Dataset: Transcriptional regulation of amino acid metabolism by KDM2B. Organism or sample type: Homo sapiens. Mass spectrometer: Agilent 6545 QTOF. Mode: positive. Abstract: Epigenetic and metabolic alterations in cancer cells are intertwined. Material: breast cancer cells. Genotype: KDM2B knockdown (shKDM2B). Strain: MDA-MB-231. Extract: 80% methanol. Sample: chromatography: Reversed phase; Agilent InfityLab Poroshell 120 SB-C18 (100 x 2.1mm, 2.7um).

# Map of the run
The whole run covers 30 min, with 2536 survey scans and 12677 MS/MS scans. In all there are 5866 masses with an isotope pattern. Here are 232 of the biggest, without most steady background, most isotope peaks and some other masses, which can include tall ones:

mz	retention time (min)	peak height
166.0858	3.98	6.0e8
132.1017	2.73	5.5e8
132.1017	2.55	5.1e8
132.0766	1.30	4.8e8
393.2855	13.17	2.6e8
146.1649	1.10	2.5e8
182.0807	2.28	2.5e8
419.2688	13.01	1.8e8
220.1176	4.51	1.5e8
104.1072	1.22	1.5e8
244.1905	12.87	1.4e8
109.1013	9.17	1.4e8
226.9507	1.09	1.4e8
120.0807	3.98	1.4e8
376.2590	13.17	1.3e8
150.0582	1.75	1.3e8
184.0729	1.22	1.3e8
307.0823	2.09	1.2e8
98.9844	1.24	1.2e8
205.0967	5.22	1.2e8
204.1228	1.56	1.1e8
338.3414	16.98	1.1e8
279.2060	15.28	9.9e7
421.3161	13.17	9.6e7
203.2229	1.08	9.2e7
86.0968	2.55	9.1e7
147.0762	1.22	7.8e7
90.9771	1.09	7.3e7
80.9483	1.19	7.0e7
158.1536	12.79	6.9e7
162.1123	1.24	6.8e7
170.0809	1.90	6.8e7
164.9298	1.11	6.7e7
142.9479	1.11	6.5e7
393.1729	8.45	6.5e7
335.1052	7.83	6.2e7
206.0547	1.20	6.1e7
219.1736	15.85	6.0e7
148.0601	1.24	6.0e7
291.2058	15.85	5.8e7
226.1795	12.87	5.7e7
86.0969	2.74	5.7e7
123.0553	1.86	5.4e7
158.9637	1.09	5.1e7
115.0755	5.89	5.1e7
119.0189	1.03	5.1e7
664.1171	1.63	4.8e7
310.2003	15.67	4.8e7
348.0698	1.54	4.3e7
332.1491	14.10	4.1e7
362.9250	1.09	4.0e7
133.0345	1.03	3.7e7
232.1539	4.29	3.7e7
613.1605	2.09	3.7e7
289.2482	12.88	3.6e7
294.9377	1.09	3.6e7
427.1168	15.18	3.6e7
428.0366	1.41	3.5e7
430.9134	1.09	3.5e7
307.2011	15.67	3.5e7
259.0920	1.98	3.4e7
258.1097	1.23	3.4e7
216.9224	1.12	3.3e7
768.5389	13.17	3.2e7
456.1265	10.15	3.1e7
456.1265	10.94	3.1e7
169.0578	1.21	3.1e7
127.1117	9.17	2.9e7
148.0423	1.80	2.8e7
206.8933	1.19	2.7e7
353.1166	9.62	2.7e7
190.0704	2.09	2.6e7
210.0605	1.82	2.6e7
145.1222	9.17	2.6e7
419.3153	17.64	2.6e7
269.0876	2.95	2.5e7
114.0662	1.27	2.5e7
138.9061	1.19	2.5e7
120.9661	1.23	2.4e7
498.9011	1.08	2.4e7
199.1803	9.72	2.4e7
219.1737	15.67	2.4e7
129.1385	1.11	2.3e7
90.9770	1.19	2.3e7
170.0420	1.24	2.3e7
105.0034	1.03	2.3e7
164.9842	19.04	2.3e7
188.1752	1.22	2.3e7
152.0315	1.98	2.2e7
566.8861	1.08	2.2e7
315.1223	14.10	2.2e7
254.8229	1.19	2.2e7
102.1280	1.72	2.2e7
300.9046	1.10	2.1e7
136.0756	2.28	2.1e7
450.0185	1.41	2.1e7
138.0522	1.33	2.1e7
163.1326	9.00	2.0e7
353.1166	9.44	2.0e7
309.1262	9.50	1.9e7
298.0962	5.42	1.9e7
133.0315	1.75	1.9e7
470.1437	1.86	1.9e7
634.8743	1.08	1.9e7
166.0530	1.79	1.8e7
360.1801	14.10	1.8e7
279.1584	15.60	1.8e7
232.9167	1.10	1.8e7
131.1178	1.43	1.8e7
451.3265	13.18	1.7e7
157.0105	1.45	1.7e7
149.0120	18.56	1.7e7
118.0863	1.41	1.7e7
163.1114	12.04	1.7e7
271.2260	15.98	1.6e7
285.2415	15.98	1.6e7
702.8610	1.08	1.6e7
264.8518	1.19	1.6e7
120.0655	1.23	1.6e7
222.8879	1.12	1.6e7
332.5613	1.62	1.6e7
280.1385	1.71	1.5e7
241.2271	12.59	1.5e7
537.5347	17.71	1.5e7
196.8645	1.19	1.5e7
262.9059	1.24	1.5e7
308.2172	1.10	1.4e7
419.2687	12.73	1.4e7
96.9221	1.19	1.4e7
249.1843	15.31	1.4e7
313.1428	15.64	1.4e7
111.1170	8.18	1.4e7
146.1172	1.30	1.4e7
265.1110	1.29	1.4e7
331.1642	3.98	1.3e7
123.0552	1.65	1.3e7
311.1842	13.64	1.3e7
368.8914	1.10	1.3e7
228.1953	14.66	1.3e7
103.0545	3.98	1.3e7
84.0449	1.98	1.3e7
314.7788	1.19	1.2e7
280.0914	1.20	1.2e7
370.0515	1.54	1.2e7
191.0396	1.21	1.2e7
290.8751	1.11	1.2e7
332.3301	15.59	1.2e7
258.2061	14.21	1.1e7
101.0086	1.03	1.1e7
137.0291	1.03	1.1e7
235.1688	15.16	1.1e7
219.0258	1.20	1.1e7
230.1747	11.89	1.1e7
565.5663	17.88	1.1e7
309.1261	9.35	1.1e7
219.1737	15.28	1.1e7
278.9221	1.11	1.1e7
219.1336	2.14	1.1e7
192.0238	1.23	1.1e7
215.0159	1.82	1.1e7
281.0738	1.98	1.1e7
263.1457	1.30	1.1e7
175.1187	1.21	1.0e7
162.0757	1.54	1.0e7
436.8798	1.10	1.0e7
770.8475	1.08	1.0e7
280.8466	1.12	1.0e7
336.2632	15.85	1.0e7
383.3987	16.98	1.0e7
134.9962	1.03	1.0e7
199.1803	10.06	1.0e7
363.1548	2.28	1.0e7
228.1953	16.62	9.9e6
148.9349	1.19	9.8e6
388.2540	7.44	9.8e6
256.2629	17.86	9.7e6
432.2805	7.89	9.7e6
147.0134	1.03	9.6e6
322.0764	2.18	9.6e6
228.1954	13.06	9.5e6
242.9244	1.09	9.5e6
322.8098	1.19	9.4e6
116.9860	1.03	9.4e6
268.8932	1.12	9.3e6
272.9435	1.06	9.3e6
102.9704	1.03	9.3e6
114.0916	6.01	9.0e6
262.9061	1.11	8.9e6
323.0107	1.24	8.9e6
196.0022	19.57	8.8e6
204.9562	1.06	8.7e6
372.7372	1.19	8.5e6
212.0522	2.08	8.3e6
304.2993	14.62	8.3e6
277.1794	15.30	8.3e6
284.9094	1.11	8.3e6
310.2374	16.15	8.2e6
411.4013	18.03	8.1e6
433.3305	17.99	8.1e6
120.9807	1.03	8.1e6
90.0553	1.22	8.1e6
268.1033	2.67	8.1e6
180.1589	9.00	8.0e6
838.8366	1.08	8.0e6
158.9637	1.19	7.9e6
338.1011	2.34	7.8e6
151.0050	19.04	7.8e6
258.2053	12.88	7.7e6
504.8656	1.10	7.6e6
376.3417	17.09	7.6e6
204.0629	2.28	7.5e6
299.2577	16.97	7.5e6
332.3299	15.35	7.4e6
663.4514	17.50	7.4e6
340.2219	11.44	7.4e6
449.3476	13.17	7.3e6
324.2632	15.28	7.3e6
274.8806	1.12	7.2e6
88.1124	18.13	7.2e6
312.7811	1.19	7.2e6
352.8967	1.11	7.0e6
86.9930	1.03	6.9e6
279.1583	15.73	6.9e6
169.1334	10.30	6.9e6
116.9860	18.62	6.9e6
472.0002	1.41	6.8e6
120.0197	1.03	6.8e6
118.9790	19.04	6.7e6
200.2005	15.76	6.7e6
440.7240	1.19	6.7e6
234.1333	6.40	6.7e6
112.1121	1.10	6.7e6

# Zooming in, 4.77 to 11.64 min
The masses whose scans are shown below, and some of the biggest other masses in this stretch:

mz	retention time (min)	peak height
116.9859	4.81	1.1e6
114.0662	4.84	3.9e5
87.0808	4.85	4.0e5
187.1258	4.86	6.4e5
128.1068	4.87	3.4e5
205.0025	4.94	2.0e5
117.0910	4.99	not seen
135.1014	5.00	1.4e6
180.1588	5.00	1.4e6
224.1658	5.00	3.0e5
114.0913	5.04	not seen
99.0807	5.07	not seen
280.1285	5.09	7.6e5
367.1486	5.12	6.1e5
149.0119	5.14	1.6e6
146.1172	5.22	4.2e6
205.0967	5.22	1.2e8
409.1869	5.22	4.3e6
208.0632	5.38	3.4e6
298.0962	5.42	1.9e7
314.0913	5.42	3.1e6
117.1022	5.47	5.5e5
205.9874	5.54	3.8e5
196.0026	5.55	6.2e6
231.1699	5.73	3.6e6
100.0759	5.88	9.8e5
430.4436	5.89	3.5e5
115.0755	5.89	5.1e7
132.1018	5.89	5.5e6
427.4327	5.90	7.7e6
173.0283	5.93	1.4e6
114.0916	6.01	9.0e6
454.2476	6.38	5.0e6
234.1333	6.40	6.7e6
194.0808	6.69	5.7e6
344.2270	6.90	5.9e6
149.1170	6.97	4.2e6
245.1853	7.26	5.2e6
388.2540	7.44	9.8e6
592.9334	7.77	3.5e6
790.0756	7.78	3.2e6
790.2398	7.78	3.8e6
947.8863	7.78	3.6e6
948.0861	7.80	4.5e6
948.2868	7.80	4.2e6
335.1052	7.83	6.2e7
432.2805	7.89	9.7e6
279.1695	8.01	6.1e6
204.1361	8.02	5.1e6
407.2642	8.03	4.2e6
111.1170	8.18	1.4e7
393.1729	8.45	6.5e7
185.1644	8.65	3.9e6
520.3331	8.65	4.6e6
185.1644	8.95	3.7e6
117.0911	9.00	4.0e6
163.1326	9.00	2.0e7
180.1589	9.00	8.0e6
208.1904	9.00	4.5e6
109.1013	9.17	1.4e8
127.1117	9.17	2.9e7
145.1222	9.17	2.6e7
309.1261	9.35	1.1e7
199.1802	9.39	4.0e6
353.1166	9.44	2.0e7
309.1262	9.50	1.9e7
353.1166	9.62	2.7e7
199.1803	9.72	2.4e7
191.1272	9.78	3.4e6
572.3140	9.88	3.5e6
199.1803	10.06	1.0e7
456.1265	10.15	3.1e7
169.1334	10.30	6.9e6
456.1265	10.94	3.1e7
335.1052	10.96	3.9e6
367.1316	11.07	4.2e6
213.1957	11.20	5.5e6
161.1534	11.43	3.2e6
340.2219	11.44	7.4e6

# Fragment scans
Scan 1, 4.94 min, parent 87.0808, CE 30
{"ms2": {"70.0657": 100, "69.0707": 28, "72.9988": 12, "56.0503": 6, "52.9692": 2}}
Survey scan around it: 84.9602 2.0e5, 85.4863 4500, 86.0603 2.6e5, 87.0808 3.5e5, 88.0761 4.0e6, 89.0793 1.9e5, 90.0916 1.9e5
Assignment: Losses from the precursor: H2O to 69.0707. Low-mass fragments fit 69.0707 C5H9+, 56.0503 C3H6N+. No confident formula. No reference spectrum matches.

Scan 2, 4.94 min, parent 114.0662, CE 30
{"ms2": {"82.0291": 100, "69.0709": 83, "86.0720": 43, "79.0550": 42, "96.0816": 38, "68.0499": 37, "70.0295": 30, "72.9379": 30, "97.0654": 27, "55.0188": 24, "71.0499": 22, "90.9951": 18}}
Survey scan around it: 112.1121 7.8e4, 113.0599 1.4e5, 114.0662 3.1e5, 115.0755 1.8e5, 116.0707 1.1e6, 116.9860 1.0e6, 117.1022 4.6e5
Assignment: Best ion formula, uncertain: C4H8N3O+.

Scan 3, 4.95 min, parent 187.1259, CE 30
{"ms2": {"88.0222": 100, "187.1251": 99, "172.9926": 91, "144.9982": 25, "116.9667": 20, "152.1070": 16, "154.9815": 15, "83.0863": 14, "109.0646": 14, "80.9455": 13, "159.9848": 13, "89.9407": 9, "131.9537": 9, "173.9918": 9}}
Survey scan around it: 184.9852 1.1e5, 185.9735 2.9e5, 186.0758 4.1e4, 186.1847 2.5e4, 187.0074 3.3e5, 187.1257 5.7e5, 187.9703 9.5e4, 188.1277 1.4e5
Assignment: Low-mass fragments fit 83.0863 C6H11+. No confident formula. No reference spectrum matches.

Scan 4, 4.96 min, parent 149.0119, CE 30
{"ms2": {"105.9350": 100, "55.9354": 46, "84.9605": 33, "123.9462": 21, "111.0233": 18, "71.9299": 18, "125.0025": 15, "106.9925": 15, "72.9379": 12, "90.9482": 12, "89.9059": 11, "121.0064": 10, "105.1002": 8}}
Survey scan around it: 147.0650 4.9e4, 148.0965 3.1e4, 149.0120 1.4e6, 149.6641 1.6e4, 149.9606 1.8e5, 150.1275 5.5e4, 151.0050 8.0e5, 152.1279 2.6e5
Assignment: Likely inorganic or metal-containing ion.

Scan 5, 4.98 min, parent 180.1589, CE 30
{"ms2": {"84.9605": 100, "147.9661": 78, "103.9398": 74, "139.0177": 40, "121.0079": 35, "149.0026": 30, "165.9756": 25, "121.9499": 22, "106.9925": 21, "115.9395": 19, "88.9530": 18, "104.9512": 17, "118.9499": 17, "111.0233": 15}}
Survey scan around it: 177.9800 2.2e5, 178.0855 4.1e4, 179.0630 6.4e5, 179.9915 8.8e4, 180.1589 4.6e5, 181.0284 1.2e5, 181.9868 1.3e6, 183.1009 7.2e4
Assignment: No confident formula. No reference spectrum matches.

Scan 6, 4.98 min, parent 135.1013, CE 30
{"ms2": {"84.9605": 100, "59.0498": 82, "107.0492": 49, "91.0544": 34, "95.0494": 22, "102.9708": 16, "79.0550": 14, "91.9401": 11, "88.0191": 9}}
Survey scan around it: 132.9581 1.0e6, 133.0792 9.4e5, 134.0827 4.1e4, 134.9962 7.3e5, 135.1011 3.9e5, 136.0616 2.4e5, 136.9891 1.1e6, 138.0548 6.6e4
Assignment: Ion C6H15O3+, likely [M+H]+ of C6H14O3; structure open. Much of the strong signal is not assigned to this ion. The spectrum may be mixed.

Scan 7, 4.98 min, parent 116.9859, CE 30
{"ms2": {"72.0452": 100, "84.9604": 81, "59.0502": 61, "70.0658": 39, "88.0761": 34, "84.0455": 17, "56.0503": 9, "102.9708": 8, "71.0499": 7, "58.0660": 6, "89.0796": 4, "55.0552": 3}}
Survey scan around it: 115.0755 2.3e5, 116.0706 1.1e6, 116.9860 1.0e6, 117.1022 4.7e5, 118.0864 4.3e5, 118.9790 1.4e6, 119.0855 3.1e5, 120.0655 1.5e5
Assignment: Losses from the precursor: CH4O to 84.9604. No confident formula. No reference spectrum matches.

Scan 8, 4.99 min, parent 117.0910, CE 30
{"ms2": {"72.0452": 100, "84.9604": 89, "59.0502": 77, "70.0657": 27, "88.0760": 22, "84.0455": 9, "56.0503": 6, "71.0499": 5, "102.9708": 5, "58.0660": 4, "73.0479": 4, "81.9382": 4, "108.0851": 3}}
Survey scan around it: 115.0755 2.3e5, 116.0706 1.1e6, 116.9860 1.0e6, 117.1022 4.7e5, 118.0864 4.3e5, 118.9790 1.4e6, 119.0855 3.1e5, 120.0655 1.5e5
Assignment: The ion at 59.0502 would be the monomer if this is a proton-bound dimer. Low-mass fragments fit 88.0760 C4H10NO+, 72.0452 C3H6NO+, 71.0499 C4H7O+, 70.0657 C4H8N+, 56.0503 C3H6N+. No confident formula. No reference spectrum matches.

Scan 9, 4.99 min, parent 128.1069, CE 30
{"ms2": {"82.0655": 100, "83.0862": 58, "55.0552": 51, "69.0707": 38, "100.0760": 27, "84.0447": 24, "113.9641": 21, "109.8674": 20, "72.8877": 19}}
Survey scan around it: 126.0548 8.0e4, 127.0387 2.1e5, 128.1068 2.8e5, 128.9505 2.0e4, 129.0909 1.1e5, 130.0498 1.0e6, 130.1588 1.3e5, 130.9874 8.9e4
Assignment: Ion C7H14NO+, likely [M+H]+ of C7H13NO; structure open.
Candidates for C7H13NO [M+H]+, with the chance of each: N-Cyclohexylformamide, O=CNC1CCCCC1: 26%; something else: 74%
Annotated peaks: 55.0552: C4H7+ (C3H7NO lost); 69.0707: C5H9+ (C2H5NO lost); 82.0655: C5H8N+ (C2H6O lost); 83.0862: C6H11+ (CH3NO lost); 84.0447: C4H6NO+ (C3H8 lost); 100.0760: C5H10NO+ (C2H4 lost)

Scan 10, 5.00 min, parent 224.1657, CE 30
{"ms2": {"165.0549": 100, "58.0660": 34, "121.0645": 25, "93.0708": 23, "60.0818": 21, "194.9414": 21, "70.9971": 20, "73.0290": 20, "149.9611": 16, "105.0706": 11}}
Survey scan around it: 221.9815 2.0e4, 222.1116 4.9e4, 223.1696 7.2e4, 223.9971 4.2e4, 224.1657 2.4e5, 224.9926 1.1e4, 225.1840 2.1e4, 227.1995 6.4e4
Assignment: Low-mass fragments fit 105.0706 C8H9+, 93.0708 C7H9+, 73.0290 C3H5O2+. No confident formula. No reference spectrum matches.

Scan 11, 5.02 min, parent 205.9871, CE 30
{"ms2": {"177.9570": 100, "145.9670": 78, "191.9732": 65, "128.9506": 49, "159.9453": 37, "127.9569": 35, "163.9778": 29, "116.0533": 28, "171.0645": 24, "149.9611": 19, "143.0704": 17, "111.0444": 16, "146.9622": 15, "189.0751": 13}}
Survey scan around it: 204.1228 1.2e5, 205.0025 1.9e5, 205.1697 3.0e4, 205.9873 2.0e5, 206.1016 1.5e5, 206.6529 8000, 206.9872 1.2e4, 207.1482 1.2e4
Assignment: Likely inorganic or metal-containing ion.

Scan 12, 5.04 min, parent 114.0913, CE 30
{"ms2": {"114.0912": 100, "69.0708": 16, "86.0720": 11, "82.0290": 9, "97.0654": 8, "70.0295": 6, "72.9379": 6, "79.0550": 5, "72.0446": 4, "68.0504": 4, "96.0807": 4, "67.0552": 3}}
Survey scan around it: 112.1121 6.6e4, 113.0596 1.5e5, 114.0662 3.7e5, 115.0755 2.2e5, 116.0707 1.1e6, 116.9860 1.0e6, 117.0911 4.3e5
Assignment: Ion C6H12NO+, likely [M+H]+ of C6H11NO; structure open.
Candidates, with the chance of each: Caprolactam, OC1=NCCCCC1 as [M+H]+: 11%; Aminocaproic acid, NCCCCCC(=O)O as [M+H-H2O]+: 6%; 2-iminohexanal, CCCCC(=N)C=O as [M+H]+: 4%; 1-imino-4-methylpentan-2-one, CC(C)CC(=O)C=N as [M+H]+: 3%; 2-hydroxyhexanenitrile, CCCCC(O)C#N as [M+H]+: 3%; something else: 73%
Annotated peaks: 67.0552: C5H7+ (CH5NO lost); 68.0504: C4H6N+ (C2H6O lost); 69.0708: C5H9+ (CH3NO lost); 70.0295: C3H4NO+ (C3H8 lost); 72.0446: C3H6NO+ (C3H6 lost); 79.0550: C6H7+ (H2O + NH3 lost); 96.0807: C6H10N+ (H2O lost); 97.0654: C6H9O+ (NH3 lost); 114.0912: precursor

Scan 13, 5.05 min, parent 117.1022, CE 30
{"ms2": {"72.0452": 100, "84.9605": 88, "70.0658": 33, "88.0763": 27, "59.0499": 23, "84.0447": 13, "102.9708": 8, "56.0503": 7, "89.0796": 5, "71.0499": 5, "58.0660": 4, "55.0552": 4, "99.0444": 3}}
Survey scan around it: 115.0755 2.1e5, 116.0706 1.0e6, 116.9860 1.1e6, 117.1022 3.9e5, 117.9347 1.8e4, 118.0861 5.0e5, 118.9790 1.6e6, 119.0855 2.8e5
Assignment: Ion C5H13N2O+, likely [M+H]+ of C5H12N2O; structure open. The spectrum may be mixed.
Candidates for C5H12N2O [M+H]+, with the chance of each: Tetramethylurea, CN(C)C(=O)N(C)C: 38%; something else: 62%
Annotated peaks: 56.0503: C3H6N+ (C2H7NO lost); 58.0660: C3H8N+ (C2H5NO lost); 59.0499: C3H7O+ (C2H6N2 lost); 70.0658: C4H8N+ (CH5NO lost); 71.0499: C4H7O+ (CH6N2 lost); 72.0452: C3H6NO+ (C2H7N lost); 88.0763: C4H10NO+ (CH3N lost)

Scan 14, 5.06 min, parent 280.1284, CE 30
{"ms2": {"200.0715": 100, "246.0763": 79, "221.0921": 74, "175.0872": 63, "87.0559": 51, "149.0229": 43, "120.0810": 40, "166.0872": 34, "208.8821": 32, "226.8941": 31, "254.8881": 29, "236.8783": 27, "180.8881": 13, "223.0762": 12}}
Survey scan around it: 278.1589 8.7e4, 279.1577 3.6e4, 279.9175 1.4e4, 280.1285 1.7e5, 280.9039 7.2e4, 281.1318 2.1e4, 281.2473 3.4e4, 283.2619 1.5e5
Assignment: Likely asparaginyl-phenylalanine, NC(=O)CC(N)C(=O)NC(Cc1ccccc1)C(=O)O or a close isomer (C13H17N3O4, [M+H]+). Class: Carboxylic acids and derivatives.
Annotated peaks: 87.0559: C3H7N2O+; 120.0810: C8H10N+; 166.0872: C9H12NO2+; 175.0872: C10H11N2O+; 200.0715: C12H10NO2+; 221.0921: C11H13N2O3+ (C2H5NO lost)

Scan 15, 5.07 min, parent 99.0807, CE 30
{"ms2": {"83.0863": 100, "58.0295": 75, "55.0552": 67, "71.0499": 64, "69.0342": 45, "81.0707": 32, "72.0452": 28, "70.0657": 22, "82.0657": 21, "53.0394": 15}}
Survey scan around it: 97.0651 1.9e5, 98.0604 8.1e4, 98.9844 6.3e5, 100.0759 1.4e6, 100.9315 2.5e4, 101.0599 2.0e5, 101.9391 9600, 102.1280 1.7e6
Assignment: Losses from the precursor: H2O to 81.0707, C2H4 to 71.0499, C2H6O to 53.0394. Low-mass fragments fit 83.0863 C6H11+, 81.0707 C6H9+, 71.0499 C4H7O+, 70.0657 C4H8N+, 69.0342 C4H5O+. No confident formula. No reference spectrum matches.

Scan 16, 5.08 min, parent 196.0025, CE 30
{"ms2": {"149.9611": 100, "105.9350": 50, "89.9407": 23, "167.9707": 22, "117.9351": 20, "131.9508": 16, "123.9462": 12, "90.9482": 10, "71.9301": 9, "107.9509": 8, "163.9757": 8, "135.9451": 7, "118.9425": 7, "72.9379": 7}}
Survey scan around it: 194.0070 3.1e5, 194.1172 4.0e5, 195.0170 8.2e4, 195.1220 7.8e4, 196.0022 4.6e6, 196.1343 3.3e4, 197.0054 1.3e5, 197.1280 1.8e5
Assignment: Likely inorganic or metal-containing ion.

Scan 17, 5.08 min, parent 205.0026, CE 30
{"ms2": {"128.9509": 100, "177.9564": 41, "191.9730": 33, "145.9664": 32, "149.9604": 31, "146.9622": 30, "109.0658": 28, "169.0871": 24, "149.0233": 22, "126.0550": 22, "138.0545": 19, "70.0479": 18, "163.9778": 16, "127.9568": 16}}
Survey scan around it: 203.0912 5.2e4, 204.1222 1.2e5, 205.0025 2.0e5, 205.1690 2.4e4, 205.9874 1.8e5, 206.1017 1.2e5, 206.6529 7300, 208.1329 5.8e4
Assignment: Reads as iron adduct ion (FeC5H11NO4+).

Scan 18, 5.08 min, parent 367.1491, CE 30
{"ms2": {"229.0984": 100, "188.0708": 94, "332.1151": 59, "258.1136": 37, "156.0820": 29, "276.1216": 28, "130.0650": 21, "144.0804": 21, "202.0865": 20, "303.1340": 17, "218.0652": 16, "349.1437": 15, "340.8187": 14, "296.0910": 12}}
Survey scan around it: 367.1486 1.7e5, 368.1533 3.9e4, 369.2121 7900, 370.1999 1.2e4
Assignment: Likely 1-beta-D-Glucopyranosyl-L-tryptophan, NC(Cc1cn(C2OC(CO)C(O)C(O)C2O)c2ccccc12)C(=O)O or a close isomer (C17H22N2O7, [M+H]+).
Annotated peaks: 130.0650: C9H8N+; 144.0804: C10H10N+; 156.0820: C11H10N+; 188.0708: C11H10NO2+; 202.0865: C12H12NO2+; 229.0984: C13H13N2O2+; 258.1136: C15H16NO3+; 296.0910: C14H16O7+•; 303.1340: C16H19N2O4+ (CH2O2 + H2O lost); 332.1151: C17H18NO6+ (H2O + NH3 lost)

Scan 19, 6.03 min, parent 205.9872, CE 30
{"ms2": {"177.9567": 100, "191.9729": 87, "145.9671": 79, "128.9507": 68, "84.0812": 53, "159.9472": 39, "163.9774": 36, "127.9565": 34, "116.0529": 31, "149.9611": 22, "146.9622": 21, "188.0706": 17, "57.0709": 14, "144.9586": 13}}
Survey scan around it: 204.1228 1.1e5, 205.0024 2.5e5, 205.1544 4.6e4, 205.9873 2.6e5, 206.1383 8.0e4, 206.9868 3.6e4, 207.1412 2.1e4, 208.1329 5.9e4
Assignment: Likely inorganic or metal-containing ion.

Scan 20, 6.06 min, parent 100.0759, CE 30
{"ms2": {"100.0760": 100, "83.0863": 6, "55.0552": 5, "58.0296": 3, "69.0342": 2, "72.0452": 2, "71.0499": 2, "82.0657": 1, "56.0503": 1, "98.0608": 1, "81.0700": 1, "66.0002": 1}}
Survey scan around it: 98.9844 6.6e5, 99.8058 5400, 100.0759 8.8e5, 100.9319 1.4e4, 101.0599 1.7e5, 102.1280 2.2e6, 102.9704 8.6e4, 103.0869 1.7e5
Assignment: Best ion formula, uncertain: C5H10NO+.
Annotated peaks: 55.0552: C4H7+ (CH3NO lost); 56.0503: C3H6N+ (C2H4O lost); 58.0296: C2H4NO+ (C3H6 lost); 69.0342: C4H5O+ (CH5N lost); 71.0499: C4H7O+ (CH3N lost); 72.0452: C3H6NO+ (C2H4 lost); 82.0657: C5H8N+ (H2O lost); 100.0760: precursor

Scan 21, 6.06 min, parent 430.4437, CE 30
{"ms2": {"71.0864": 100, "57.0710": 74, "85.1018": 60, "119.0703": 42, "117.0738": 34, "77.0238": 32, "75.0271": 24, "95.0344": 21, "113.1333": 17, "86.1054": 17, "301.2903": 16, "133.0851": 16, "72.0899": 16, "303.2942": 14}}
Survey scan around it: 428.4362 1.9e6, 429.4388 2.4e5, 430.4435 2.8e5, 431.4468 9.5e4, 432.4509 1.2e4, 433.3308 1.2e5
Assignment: Low-mass fragments fit 119.0703 C5H11O3+, 113.1333 C8H17+, 85.1018 C6H13+, 77.0238 C2H5O3+, 71.0864 C5H11+. No confident formula. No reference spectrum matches.

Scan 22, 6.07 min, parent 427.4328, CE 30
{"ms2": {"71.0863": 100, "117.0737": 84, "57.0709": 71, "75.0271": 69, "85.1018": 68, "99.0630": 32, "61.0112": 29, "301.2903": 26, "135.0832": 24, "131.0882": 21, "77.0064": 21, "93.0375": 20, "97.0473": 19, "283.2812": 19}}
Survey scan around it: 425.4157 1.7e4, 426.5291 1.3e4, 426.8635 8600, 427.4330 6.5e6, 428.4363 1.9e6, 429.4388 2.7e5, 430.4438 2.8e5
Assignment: Low-mass fragments fit 85.1018 C6H13+, 71.0863 C5H11+. No confident formula. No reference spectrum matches.

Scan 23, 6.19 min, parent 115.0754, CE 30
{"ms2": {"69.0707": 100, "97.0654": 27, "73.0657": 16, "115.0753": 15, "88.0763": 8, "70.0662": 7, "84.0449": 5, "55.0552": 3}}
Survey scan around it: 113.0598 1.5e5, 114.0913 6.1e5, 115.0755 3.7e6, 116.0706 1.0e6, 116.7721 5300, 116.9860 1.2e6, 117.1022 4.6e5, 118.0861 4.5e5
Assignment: Ion C6H11O2+, likely [M+H]+ of C6H10O2; structure open. Class: Lactones.
Annotated peaks: 69.0707: C5H9+ (CH2O2 lost); 73.0657: C4H9O+ (C2H2O lost); 97.0654: C6H9O+ (H2O lost); 115.0753: precursor

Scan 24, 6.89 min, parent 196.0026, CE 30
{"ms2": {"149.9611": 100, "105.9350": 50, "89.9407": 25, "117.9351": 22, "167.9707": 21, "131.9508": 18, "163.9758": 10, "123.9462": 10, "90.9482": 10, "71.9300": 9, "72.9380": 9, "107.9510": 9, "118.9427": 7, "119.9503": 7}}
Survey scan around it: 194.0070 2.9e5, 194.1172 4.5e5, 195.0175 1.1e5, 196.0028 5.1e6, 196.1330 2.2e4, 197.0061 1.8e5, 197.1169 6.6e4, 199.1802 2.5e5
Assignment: Likely inorganic or metal-containing ion.

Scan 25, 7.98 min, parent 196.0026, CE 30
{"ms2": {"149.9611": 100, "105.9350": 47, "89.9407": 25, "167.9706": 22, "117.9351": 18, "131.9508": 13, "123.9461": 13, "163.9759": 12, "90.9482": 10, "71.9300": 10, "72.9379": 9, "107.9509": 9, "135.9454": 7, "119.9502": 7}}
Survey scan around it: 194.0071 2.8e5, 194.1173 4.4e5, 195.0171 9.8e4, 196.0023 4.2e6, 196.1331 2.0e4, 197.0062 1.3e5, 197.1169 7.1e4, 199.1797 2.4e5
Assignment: Likely inorganic or metal-containing ion.

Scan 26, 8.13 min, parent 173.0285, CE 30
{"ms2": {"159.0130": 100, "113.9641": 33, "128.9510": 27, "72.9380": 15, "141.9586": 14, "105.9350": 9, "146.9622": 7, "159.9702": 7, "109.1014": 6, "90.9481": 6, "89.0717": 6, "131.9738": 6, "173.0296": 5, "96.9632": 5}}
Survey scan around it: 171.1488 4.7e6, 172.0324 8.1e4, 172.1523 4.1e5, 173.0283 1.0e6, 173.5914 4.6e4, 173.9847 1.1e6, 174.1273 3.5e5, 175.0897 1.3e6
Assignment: Likely inorganic or metal-containing ion.

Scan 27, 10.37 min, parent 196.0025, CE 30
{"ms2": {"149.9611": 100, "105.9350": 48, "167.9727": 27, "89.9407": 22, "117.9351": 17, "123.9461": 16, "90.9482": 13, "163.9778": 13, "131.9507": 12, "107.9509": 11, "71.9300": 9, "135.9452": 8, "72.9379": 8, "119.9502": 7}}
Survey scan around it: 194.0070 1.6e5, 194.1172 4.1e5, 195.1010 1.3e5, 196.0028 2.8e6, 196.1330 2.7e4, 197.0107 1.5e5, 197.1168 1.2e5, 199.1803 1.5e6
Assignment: Likely inorganic or metal-containing ion.

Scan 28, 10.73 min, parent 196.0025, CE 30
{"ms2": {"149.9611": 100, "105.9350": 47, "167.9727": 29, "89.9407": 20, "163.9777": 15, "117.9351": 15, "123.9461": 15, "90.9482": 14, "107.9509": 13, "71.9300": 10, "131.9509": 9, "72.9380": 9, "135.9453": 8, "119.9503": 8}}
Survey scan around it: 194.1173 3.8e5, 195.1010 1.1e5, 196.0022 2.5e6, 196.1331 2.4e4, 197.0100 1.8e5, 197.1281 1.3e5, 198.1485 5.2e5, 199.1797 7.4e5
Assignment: Likely inorganic or metal-containing ion.

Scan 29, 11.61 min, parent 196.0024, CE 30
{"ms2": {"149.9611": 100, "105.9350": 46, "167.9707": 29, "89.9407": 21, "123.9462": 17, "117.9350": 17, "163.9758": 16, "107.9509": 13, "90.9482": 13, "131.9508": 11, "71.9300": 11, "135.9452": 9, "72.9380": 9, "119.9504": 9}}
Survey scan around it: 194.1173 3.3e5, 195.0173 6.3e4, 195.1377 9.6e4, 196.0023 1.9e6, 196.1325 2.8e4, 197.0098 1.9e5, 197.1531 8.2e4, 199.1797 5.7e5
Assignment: Likely inorganic or metal-containing ion.

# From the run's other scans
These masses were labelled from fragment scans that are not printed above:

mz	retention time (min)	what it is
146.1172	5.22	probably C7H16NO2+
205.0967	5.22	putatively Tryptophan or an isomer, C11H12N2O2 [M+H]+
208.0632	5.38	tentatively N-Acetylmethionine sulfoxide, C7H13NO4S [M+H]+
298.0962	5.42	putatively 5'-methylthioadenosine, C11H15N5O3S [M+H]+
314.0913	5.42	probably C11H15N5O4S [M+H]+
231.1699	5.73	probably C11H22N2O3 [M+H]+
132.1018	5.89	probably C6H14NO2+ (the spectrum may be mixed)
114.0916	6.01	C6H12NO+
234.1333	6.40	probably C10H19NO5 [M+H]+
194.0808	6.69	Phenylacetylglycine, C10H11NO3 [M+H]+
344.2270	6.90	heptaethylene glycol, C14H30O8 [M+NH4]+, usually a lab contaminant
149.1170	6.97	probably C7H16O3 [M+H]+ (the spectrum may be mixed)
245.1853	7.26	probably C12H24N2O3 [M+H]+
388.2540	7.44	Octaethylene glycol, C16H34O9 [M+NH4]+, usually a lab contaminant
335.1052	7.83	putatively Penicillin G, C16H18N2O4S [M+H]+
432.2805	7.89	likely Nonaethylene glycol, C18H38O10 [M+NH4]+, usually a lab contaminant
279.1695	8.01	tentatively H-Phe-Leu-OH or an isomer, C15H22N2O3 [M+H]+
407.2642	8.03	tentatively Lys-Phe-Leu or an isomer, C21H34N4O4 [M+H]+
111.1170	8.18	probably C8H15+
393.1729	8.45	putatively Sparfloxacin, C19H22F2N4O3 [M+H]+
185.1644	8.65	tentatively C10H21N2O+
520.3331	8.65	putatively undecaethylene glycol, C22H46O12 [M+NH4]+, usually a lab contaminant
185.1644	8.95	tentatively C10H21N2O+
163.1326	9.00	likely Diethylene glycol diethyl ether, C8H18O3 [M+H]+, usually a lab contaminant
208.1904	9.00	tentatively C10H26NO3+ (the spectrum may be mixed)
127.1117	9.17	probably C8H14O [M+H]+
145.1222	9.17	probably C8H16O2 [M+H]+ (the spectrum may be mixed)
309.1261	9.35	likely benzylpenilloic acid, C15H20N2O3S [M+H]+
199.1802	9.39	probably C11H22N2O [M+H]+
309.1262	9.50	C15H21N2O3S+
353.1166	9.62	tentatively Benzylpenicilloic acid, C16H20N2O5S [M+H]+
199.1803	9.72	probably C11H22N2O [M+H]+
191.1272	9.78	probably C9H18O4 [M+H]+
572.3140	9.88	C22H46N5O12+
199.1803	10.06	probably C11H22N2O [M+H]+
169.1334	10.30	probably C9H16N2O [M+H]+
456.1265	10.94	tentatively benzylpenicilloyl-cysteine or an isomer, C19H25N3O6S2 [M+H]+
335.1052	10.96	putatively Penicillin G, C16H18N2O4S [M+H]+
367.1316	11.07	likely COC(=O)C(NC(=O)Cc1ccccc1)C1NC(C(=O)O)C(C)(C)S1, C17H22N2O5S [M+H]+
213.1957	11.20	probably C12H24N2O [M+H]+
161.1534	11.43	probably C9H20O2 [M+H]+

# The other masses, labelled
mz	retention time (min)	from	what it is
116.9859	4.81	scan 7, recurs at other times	not assigned (perhaps background, or a peak's tail)
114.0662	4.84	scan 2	tentatively C4H8N3O+
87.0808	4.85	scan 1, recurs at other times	not assigned (perhaps background, or a peak's tail)
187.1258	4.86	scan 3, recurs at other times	not assigned (perhaps background, or a peak's tail)
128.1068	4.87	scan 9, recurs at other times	probably C7H13NO [M+H]+ (perhaps background, or a peak's tail)
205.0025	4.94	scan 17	probably an iron adduct ion
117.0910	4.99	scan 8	not assigned
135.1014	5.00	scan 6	probably C6H14O3 [M+H]+ (the spectrum may be mixed)
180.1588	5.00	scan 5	not assigned
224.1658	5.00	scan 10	not assigned
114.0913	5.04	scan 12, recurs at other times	probably C6H11NO [M+H]+ (not in the survey scan, so doubtful) (perhaps background, or a peak's tail)
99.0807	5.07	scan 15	not assigned
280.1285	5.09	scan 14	likely asparaginyl-phenylalanine or an isomer, C13H17N3O4 [M+H]+
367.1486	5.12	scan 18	likely 1-beta-D-Glucopyranosyl-L-tryptophan or an isomer, C17H22N2O7 [M+H]+
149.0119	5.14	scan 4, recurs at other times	probably an inorganic or metal-containing ion (perhaps background, or a peak's tail)
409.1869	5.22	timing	probably [2M+H]+ of the molecule that gives 205.0967 (putatively Tryptophan or an isomer)
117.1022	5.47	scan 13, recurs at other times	probably C5H12N2O [M+H]+ (the spectrum may be mixed) (perhaps background, or a peak's tail)
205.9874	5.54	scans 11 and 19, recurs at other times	probably an inorganic or metal-containing ion (perhaps background, or a peak's tail)
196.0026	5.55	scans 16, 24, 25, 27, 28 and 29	probably an inorganic or metal-containing ion
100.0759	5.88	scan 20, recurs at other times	tentatively C5H10NO+ (perhaps background, or a peak's tail)
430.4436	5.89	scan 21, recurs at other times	not assigned (perhaps background, or a peak's tail)
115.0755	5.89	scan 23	probably C6H10O2 [M+H]+
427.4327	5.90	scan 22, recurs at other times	not assigned (perhaps background, or a peak's tail)
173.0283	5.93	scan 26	probably an inorganic or metal-containing ion
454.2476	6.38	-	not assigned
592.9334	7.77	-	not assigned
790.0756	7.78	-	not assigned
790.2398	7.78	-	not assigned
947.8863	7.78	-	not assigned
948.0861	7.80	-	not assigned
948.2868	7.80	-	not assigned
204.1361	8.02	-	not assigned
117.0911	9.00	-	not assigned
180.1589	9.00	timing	probably [M+NH4]+ of the molecule that gives 163.1326 (likely Diethylene glycol diethyl ether), usually a lab contaminant
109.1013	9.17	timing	probably [M+H-2H2O]+ of the molecule that gives 145.1222 (C8H16O2)
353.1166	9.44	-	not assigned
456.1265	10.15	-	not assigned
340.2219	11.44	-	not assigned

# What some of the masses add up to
- At 5.22 min, 2 masses probably come from one molecule, putatively Tryptophan or an isomer (C11H12N2O2): 205.0967 [M+H]+ and 409.1869 [2M+H]+.
- At 9.00 min, 2 masses probably come from one molecule, likely Diethylene glycol diethyl ether (C8H18O3), usually a lab contaminant: 163.1326 [M+H]+ and 180.1589 [M+NH4]+.
- At 9.17 min, 2 masses probably come from one molecule, C8H16O2: 145.1222 [M+H]+ and 109.1013 [M+H-2H2O]+.